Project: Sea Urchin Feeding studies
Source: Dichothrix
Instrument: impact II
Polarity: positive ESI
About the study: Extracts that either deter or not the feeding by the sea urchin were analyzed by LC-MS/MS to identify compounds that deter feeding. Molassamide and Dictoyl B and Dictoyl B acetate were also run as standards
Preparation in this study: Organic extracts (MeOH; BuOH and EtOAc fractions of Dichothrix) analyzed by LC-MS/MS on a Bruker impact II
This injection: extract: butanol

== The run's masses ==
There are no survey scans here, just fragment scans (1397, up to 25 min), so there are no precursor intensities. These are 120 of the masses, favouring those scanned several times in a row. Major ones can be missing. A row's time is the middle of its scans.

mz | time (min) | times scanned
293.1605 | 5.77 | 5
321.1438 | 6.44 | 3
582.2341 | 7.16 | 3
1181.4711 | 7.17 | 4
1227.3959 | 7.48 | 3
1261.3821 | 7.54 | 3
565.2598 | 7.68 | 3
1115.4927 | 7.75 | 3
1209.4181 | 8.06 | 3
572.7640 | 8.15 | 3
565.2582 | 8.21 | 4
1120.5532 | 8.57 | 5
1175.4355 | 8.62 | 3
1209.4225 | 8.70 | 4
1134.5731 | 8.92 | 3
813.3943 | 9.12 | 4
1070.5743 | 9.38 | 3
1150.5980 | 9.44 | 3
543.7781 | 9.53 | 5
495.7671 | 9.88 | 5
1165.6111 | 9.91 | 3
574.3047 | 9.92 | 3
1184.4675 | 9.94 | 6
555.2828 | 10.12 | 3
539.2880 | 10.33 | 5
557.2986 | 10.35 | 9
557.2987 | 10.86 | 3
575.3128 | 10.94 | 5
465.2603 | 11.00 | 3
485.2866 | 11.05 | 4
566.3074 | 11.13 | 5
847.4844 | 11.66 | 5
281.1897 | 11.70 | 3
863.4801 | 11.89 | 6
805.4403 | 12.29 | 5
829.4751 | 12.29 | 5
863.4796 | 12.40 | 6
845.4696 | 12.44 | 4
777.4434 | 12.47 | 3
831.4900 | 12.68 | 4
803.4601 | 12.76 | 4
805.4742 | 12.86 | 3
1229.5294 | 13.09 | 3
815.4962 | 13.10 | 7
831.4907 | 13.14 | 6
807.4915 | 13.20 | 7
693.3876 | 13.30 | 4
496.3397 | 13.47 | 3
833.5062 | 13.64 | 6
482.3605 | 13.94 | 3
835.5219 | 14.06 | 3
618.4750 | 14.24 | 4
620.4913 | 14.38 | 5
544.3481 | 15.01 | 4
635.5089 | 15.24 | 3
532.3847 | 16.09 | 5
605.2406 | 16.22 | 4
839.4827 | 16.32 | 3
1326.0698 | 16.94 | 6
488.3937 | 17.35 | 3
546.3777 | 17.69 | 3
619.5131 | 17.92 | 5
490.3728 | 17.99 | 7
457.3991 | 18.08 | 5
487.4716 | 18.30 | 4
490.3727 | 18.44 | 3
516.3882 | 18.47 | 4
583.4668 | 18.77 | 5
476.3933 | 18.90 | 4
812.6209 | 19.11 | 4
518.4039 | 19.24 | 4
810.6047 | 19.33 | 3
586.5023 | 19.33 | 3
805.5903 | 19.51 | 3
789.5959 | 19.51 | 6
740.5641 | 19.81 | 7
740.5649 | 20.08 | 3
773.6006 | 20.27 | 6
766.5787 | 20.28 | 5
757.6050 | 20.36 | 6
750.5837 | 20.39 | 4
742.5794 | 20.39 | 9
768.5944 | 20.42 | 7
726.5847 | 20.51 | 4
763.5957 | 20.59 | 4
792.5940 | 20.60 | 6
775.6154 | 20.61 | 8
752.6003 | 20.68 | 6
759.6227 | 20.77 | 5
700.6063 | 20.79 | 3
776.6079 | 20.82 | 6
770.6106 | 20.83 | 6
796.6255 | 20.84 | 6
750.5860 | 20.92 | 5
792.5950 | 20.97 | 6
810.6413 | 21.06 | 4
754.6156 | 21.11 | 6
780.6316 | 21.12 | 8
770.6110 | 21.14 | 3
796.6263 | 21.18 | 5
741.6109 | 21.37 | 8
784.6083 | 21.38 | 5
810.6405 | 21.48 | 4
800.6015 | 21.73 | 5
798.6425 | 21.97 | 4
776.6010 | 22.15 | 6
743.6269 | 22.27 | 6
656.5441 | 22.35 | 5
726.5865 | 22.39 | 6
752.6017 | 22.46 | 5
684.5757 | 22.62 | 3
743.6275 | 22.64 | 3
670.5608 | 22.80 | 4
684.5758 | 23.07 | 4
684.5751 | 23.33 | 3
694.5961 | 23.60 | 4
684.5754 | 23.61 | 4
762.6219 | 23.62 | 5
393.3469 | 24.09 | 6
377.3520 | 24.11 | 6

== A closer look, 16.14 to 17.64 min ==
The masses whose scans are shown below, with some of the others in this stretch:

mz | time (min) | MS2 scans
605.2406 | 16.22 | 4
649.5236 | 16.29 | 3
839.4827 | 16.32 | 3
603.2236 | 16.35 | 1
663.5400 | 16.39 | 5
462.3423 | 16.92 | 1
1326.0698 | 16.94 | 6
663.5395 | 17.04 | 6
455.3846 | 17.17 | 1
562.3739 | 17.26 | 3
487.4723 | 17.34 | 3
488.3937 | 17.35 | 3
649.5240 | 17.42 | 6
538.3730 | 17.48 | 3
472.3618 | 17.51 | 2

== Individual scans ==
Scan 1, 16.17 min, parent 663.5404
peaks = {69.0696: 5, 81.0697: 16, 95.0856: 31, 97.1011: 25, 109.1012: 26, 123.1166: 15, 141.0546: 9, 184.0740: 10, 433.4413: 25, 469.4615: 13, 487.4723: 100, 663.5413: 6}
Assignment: Likely formula C37H74O9 ([M+H]+, ion C37H75O9+). Estimated probability 0.78.

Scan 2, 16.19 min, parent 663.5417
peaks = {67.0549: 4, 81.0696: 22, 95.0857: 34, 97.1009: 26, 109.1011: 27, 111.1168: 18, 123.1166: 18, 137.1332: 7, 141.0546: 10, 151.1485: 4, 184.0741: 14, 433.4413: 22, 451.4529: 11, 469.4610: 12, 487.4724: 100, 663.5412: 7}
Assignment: Fragment formulas: 487.4724 C30H63O4+, 109.1011 C8H13+, 95.0857 C7H11+. Likely formula C37H74O9 ([M+H]+, ion C37H75O9+). Estimated probability 0.79.

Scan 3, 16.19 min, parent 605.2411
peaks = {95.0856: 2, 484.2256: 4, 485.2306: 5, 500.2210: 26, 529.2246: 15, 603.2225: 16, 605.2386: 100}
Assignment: Likely formula C35H32N4O6 ([M+H]+, ion C35H33N4O6+). Estimated probability 0.74. Class: Tetrapyrroles and derivatives. This scan alone may not settle the call.
Possible structures for C35H32N4O6 [M+H]+ (probability): C=Cc1c(C)c2cc3nc(c4c5[nH]c(cc6nc(cc1[nH]2)C(C)=C6CC)c(C)c5C(=O)C4(O)C(=O)OC)C(C=CC(=O)O)=C3C 0.27; none of these 0.73

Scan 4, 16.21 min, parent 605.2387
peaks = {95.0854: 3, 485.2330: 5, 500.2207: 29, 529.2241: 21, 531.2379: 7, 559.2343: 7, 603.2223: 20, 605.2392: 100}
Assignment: Likely formula C35H32N4O6 ([M+H]+, ion C35H33N4O6+). Estimated probability 0.74. Class: Tetrapyrroles and derivatives. This scan alone may not settle the call.
Possible structures for C35H32N4O6 [M+H]+ (probability): C=Cc1c(C)c2cc3nc(c4c5[nH]c(cc6nc(cc1[nH]2)C(C)=C6CC)c(C)c5C(=O)C4(O)C(=O)OC)C(C=CC(=O)O)=C3C 0.27; none of these 0.73

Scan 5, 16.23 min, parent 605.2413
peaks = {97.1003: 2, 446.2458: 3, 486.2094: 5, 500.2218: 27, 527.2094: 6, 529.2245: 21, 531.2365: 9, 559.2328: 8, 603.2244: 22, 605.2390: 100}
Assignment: Likely formula C35H32N4O6 ([M+H]+, ion C35H33N4O6+). Estimated probability 0.78. Class: Tetrapyrroles and derivatives.

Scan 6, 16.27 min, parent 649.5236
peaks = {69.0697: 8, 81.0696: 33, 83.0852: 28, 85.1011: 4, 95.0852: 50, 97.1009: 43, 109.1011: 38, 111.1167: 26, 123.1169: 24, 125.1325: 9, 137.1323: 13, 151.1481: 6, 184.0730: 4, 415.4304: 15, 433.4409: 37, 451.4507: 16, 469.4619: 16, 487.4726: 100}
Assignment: Tentatively 1-(O-glucopyranosyl)-(1,3R,27S,29R)-triacontanetetrol, CC(O)CC(O)CCCCCCCCCCCCCCCCCCCCCCCC(O)CCOC1OC(CO)C(O)C(O)C1O or a related isomer (C36H72O9, [M+H]+). Estimated probability 0.52. Class: Fatty Acyls.
Possible structures for C36H72O9 [M+H]+ (probability): 1-(O-glucopyranosyl)-(1,3R,27S,29R)-triacontanetetrol, CC(O)CC(O)CCCCCCCCCCCCCCCCCCCCCCCC(O)CCOC1OC(CO)C(O)C(O)C1O 0.33; none of these 0.67

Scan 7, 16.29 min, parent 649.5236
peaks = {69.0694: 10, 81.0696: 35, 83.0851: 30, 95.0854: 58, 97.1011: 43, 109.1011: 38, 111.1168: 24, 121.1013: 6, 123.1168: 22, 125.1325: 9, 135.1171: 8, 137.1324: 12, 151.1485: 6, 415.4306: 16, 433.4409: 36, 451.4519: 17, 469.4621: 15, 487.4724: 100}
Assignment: Fragments: 487.4724 C30H63O4+, 109.1011 C8H13+, 97.1011 C7H13+, 95.0854 C7H11+. Tentatively 1-(O-glucopyranosyl)-(1,3R,27S,29R)-triacontanetetrol, CC(O)CC(O)CCCCCCCCCCCCCCCCCCCCCCCC(O)CCOC1OC(CO)C(O)C(O)C1O or a related isomer (C36H72O9, [M+H]+). Estimated probability 0.61. Class: Fatty Acyls.

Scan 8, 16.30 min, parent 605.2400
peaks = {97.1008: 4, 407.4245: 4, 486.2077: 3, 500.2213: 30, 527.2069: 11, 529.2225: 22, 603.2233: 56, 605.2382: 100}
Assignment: Likely formula C35H32N4O6 ([M+H]+, ion C35H33N4O6+). Estimated probability 0.79. Class: Tetrapyrroles and derivatives.

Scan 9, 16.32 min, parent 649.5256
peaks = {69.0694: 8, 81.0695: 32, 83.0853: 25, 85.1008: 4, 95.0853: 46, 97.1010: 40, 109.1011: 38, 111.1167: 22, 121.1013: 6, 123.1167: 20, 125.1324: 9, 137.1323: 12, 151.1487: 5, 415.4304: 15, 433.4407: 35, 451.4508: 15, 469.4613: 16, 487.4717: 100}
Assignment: Assigned ions: 487.4717 C30H63O4+, 97.1010 C7H13+, 95.0853 C7H11+. Tentatively 1-(O-glucopyranosyl)-(1,3R,27S,29R)-triacontanetetrol, CC(O)CC(O)CCCCCCCCCCCCCCCCCCCCCCCC(O)CCOC1OC(CO)C(O)C(O)C1O or a related isomer (C36H72O9, [M+H]+). Estimated probability 0.61. Class: Fatty Acyls.

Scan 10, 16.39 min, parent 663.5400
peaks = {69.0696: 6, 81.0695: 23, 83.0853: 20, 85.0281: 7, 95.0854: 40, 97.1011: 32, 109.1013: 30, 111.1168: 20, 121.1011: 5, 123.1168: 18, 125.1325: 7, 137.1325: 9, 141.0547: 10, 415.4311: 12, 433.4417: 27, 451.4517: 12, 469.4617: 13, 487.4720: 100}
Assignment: Peaks explained: 487.4720 C30H63O4+, 95.0854 C7H11+. Likely formula C37H74O9 ([M+H]+, ion C37H75O9+). Estimated probability 0.81.

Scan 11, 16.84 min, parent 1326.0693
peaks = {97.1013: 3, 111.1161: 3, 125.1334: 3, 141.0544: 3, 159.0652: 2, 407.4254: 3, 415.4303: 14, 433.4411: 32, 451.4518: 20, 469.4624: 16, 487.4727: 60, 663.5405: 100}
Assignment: Likely formula C37H74O9 ([2M+H]+, ion C74H149O18+). This ion alone may not settle the call. Estimated probability 0.72.

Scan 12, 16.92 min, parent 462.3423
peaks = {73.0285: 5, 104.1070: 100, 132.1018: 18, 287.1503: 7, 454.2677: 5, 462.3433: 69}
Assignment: Tentatively LDGCC 14:0, CCCCCCCCCCCCCC(=O)OCC(O)COC(OCC[N+](C)(C)C)C(=O)[O-] or a related isomer (C24H47NO7, [M+H]+). Estimated probability 0.63.

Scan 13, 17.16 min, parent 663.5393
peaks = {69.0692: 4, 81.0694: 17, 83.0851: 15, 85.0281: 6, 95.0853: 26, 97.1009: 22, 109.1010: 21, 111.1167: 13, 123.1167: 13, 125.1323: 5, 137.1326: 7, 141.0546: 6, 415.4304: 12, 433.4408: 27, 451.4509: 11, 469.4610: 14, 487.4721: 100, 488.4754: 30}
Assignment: Likely formula C37H74O9 ([M+H]+, ion C37H75O9+). Estimated probability 0.81.

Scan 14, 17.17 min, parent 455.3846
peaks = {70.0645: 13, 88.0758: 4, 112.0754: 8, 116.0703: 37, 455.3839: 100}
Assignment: Tentative composition C26H51N2O4+. Estimated probability 0.52.
Possible structures for C26H51N2O4 [M]+ (probability): CCCCCCC(O)CC=CCCCCCCCC(=O)NC(CCC)(C(=O)O)[N+](C)(C)C 0.28; none of these 0.72

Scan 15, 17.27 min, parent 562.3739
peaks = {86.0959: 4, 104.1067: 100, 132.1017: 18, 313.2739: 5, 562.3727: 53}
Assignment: Tentatively LDGCC 22:6, CCC=CCC=CCC=CCC=CCC=CCC=CCCC(=O)OCC(O)COC(OCC[N+](C)(C)C)C(=O)[O-] or a related isomer (C32H51NO7, [M+H]+). Estimated probability 0.66. Class: Glycerolipids.

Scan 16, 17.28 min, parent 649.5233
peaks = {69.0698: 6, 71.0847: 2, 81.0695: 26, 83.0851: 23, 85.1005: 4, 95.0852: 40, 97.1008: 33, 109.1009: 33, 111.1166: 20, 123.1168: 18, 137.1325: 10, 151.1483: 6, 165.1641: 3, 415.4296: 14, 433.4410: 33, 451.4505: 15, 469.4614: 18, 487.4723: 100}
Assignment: Fragment formulas: 487.4723 C30H63O4+, 109.1009 C8H13+, 97.1008 C7H13+, 95.0852 C7H11+. Tentatively 1-(O-glucopyranosyl)-(1,3R,27S,29R)-triacontanetetrol, CC(O)CC(O)CCCCCCCCCCCCCCCCCCCCCCCC(O)CCOC1OC(CO)C(O)C(O)C1O or a related isomer (C36H72O9, [M+H]+). Estimated probability 0.52. Class: Fatty Acyls.
Possible structures for C36H72O9 [M+H]+ (probability): 1-(O-glucopyranosyl)-(1,3R,27S,29R)-triacontanetetrol, CC(O)CC(O)CCCCCCCCCCCCCCCCCCCCCCCC(O)CCOC1OC(CO)C(O)C(O)C1O 0.46; none of these 0.54

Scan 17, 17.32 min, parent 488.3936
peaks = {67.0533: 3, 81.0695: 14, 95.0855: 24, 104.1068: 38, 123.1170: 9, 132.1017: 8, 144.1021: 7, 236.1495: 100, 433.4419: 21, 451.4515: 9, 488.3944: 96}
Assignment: Fragments are those of a lyso-DGTS or lyso-DGTA betaine lipid. Mass fits LDGTS 17:0, C27H53NO6, as [M+H]+.

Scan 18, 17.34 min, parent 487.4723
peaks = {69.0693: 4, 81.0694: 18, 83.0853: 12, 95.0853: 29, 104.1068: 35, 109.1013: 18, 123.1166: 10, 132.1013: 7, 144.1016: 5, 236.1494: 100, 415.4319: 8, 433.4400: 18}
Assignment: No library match. No confident formula. Mass differences fit 3 H2O to 433.4400. Small ions: 109.1013 C8H13+, 104.1068 C5H14NO+, 95.0853 C7H11+, 83.0853 C6H11+, 81.0694 C6H9+.

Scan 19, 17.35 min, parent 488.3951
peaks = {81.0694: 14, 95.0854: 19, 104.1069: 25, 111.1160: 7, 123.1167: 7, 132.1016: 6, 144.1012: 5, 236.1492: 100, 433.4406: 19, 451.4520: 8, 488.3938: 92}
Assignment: Fragment formulas: 236.1492 C10H22NO5+, 95.0854 C7H11+. [M+H]+ of LDGTS 17:0, C27H53NO6 (rule-based lipid annotation).

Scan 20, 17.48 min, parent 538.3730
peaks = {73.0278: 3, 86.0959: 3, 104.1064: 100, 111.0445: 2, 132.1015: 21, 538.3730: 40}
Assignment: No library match. Formula candidates: C30H52NO7+, score 0.85. Top candidate: [M+H]+ of C30H51NO7. Small ions: 104.1064 C5H14NO+.

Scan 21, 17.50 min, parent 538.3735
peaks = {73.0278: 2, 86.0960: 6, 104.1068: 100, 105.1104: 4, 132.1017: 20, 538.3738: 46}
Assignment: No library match. Formula candidates: C30H52NO7+, score 0.85. Top candidate: [M+H]+ of C30H51NO7. Small ions: 132.1017 C6H14NO2+, 104.1068 C5H14NO+, 86.0960 C5H12N+.

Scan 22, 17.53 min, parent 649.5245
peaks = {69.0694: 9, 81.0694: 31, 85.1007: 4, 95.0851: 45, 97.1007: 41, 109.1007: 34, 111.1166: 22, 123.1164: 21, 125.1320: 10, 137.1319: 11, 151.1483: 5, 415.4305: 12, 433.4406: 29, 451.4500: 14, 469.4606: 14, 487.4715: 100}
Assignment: Fragment formulas: 487.4715 C30H63O4+, 97.1007 C7H13+, 95.0851 C7H11+. Tentatively 1-(O-glucopyranosyl)-(1,3R,27S,29R)-triacontanetetrol, CC(O)CC(O)CCCCCCCCCCCCCCCCCCCCCCCC(O)CCOC1OC(CO)C(O)C(O)C1O or a related isomer (C36H72O9, [M+H]+). Estimated probability 0.52. Class: Fatty Acyls.
Possible structures for C36H72O9 [M+H]+ (probability): 1-(O-glucopyranosyl)-(1,3R,27S,29R)-triacontanetetrol, CC(O)CC(O)CCCCCCCCCCCCCCCCCCCCCCCC(O)CCOC1OC(CO)C(O)C(O)C1O 0.45; none of these 0.55

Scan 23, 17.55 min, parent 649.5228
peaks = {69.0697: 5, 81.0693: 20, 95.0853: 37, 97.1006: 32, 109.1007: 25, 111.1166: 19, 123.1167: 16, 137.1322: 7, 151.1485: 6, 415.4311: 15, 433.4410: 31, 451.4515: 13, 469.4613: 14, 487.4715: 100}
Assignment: Tentatively 1-(O-glucopyranosyl)-(1,3R,27S,29R)-triacontanetetrol, CC(O)CC(O)CCCCCCCCCCCCCCCCCCCCCCCC(O)CCOC1OC(CO)C(O)C(O)C1O or a related isomer (C36H72O9, [M+H]+). Estimated probability 0.61. Class: Fatty Acyls.

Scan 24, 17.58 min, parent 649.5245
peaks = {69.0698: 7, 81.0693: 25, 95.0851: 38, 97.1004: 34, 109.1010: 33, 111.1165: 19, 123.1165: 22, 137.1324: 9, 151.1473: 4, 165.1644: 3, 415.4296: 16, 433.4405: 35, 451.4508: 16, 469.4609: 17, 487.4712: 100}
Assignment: Tentatively 1-(O-glucopyranosyl)-(1,3R,27S,29R)-triacontanetetrol, CC(O)CC(O)CCCCCCCCCCCCCCCCCCCCCCCC(O)CCOC1OC(CO)C(O)C(O)C1O or a related isomer (C36H72O9, [M+H]+). Estimated probability 0.51. Class: Fatty Acyls.
Possible structures for C36H72O9 [M+H]+ (probability): 1-(O-glucopyranosyl)-(1,3R,27S,29R)-triacontanetetrol, CC(O)CC(O)CCCCCCCCCCCCCCCCCCCCCCCC(O)CCOC1OC(CO)C(O)C(O)C1O 0.45; none of these 0.55

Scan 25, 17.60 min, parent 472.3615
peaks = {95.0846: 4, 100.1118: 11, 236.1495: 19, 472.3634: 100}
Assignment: Tentative composition C26H50NO6+. Estimated probability 0.54.

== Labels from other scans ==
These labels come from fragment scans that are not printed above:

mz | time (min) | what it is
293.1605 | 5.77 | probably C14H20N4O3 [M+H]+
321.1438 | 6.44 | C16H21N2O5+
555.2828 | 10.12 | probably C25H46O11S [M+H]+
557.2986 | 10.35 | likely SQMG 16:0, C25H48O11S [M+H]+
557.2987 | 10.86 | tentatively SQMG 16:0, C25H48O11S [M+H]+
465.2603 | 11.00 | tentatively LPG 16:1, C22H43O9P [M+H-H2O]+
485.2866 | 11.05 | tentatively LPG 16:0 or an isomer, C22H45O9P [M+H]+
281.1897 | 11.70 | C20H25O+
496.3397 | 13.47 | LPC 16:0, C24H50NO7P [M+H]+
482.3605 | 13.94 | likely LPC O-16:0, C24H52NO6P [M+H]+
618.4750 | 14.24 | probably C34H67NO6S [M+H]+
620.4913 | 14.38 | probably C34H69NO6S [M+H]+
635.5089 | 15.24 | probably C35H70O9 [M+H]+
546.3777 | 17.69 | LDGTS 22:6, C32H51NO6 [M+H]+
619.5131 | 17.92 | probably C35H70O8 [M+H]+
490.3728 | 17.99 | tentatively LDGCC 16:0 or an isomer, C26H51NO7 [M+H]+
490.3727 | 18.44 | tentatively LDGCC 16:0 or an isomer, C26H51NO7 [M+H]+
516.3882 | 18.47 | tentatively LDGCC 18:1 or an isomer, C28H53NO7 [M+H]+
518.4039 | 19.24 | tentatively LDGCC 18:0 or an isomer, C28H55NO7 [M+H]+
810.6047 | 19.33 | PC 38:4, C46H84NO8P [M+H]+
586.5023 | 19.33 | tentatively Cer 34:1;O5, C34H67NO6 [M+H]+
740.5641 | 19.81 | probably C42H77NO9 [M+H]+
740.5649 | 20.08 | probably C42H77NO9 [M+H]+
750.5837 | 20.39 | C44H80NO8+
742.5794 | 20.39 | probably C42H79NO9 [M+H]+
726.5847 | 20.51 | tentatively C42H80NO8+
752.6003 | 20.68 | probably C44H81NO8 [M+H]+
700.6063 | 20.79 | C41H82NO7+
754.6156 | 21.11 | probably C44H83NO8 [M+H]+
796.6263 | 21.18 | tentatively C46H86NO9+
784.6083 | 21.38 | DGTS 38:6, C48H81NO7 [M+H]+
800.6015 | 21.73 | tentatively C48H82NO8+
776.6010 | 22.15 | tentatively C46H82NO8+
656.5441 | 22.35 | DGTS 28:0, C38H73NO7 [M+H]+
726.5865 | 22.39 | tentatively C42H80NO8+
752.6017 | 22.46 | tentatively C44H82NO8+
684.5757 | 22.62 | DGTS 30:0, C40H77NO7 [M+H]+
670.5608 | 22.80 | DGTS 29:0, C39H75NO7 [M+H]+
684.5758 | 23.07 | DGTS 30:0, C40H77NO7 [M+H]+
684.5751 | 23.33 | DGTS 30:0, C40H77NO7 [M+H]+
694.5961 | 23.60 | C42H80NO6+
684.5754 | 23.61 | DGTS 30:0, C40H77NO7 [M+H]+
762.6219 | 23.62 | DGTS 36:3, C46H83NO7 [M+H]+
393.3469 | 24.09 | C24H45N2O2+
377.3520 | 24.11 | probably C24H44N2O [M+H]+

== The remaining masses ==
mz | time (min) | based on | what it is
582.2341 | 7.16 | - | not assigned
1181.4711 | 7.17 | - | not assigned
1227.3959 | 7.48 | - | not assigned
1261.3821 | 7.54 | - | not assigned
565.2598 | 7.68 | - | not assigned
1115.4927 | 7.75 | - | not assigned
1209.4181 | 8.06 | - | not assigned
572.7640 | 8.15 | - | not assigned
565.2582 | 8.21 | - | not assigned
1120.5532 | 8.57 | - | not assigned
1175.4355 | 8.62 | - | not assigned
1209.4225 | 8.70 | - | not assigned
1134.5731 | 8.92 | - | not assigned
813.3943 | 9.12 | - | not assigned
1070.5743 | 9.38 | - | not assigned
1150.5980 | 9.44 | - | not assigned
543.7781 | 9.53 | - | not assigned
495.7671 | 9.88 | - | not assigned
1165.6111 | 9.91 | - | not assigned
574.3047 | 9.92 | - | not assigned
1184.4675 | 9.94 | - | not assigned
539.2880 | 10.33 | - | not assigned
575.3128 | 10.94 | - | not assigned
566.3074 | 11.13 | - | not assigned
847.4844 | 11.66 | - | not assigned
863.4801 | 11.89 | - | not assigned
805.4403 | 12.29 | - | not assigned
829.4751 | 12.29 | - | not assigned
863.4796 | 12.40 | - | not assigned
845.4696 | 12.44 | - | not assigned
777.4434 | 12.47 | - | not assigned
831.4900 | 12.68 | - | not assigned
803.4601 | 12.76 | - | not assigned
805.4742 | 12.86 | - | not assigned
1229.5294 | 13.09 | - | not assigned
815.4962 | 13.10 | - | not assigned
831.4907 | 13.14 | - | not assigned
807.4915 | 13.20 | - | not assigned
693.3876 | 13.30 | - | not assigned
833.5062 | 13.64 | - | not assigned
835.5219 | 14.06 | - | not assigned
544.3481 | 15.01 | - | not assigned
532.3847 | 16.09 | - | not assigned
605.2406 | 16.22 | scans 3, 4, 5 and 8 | probably C35H32N4O6 [M+H]+
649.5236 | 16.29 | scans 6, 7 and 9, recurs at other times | tentatively 1-(O-glucopyranosyl)-(1,3R,27S,29R)-triacontanetetrol or an isomer, C36H72O9 [M+H]+ (perhaps background, or a peak's tail)
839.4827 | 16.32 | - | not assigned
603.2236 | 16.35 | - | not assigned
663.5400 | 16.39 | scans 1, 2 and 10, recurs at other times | probably C37H74O9 [M+H]+ (perhaps background, or a peak's tail)
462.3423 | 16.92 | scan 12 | tentatively LDGCC 14:0 or an isomer, C24H47NO7 [M+H]+
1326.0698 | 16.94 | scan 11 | probably C37H74O9 [2M+H]+
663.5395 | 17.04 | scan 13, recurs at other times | probably C37H74O9 [M+H]+ (perhaps background, or a peak's tail)
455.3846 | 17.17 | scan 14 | tentatively C26H51N2O4+
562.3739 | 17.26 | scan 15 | tentatively LDGCC 22:6 or an isomer, C32H51NO7 [M+H]+
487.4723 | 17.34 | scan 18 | not assigned
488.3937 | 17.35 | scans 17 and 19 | LDGTS 17:0, C27H53NO6 [M+H]+
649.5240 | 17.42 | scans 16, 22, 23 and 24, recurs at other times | tentatively 1-(O-glucopyranosyl)-(1,3R,27S,29R)-triacontanetetrol or an isomer, C36H72O9 [M+H]+ (perhaps background, or a peak's tail)
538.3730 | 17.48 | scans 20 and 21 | not assigned
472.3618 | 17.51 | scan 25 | tentatively C26H50NO6+
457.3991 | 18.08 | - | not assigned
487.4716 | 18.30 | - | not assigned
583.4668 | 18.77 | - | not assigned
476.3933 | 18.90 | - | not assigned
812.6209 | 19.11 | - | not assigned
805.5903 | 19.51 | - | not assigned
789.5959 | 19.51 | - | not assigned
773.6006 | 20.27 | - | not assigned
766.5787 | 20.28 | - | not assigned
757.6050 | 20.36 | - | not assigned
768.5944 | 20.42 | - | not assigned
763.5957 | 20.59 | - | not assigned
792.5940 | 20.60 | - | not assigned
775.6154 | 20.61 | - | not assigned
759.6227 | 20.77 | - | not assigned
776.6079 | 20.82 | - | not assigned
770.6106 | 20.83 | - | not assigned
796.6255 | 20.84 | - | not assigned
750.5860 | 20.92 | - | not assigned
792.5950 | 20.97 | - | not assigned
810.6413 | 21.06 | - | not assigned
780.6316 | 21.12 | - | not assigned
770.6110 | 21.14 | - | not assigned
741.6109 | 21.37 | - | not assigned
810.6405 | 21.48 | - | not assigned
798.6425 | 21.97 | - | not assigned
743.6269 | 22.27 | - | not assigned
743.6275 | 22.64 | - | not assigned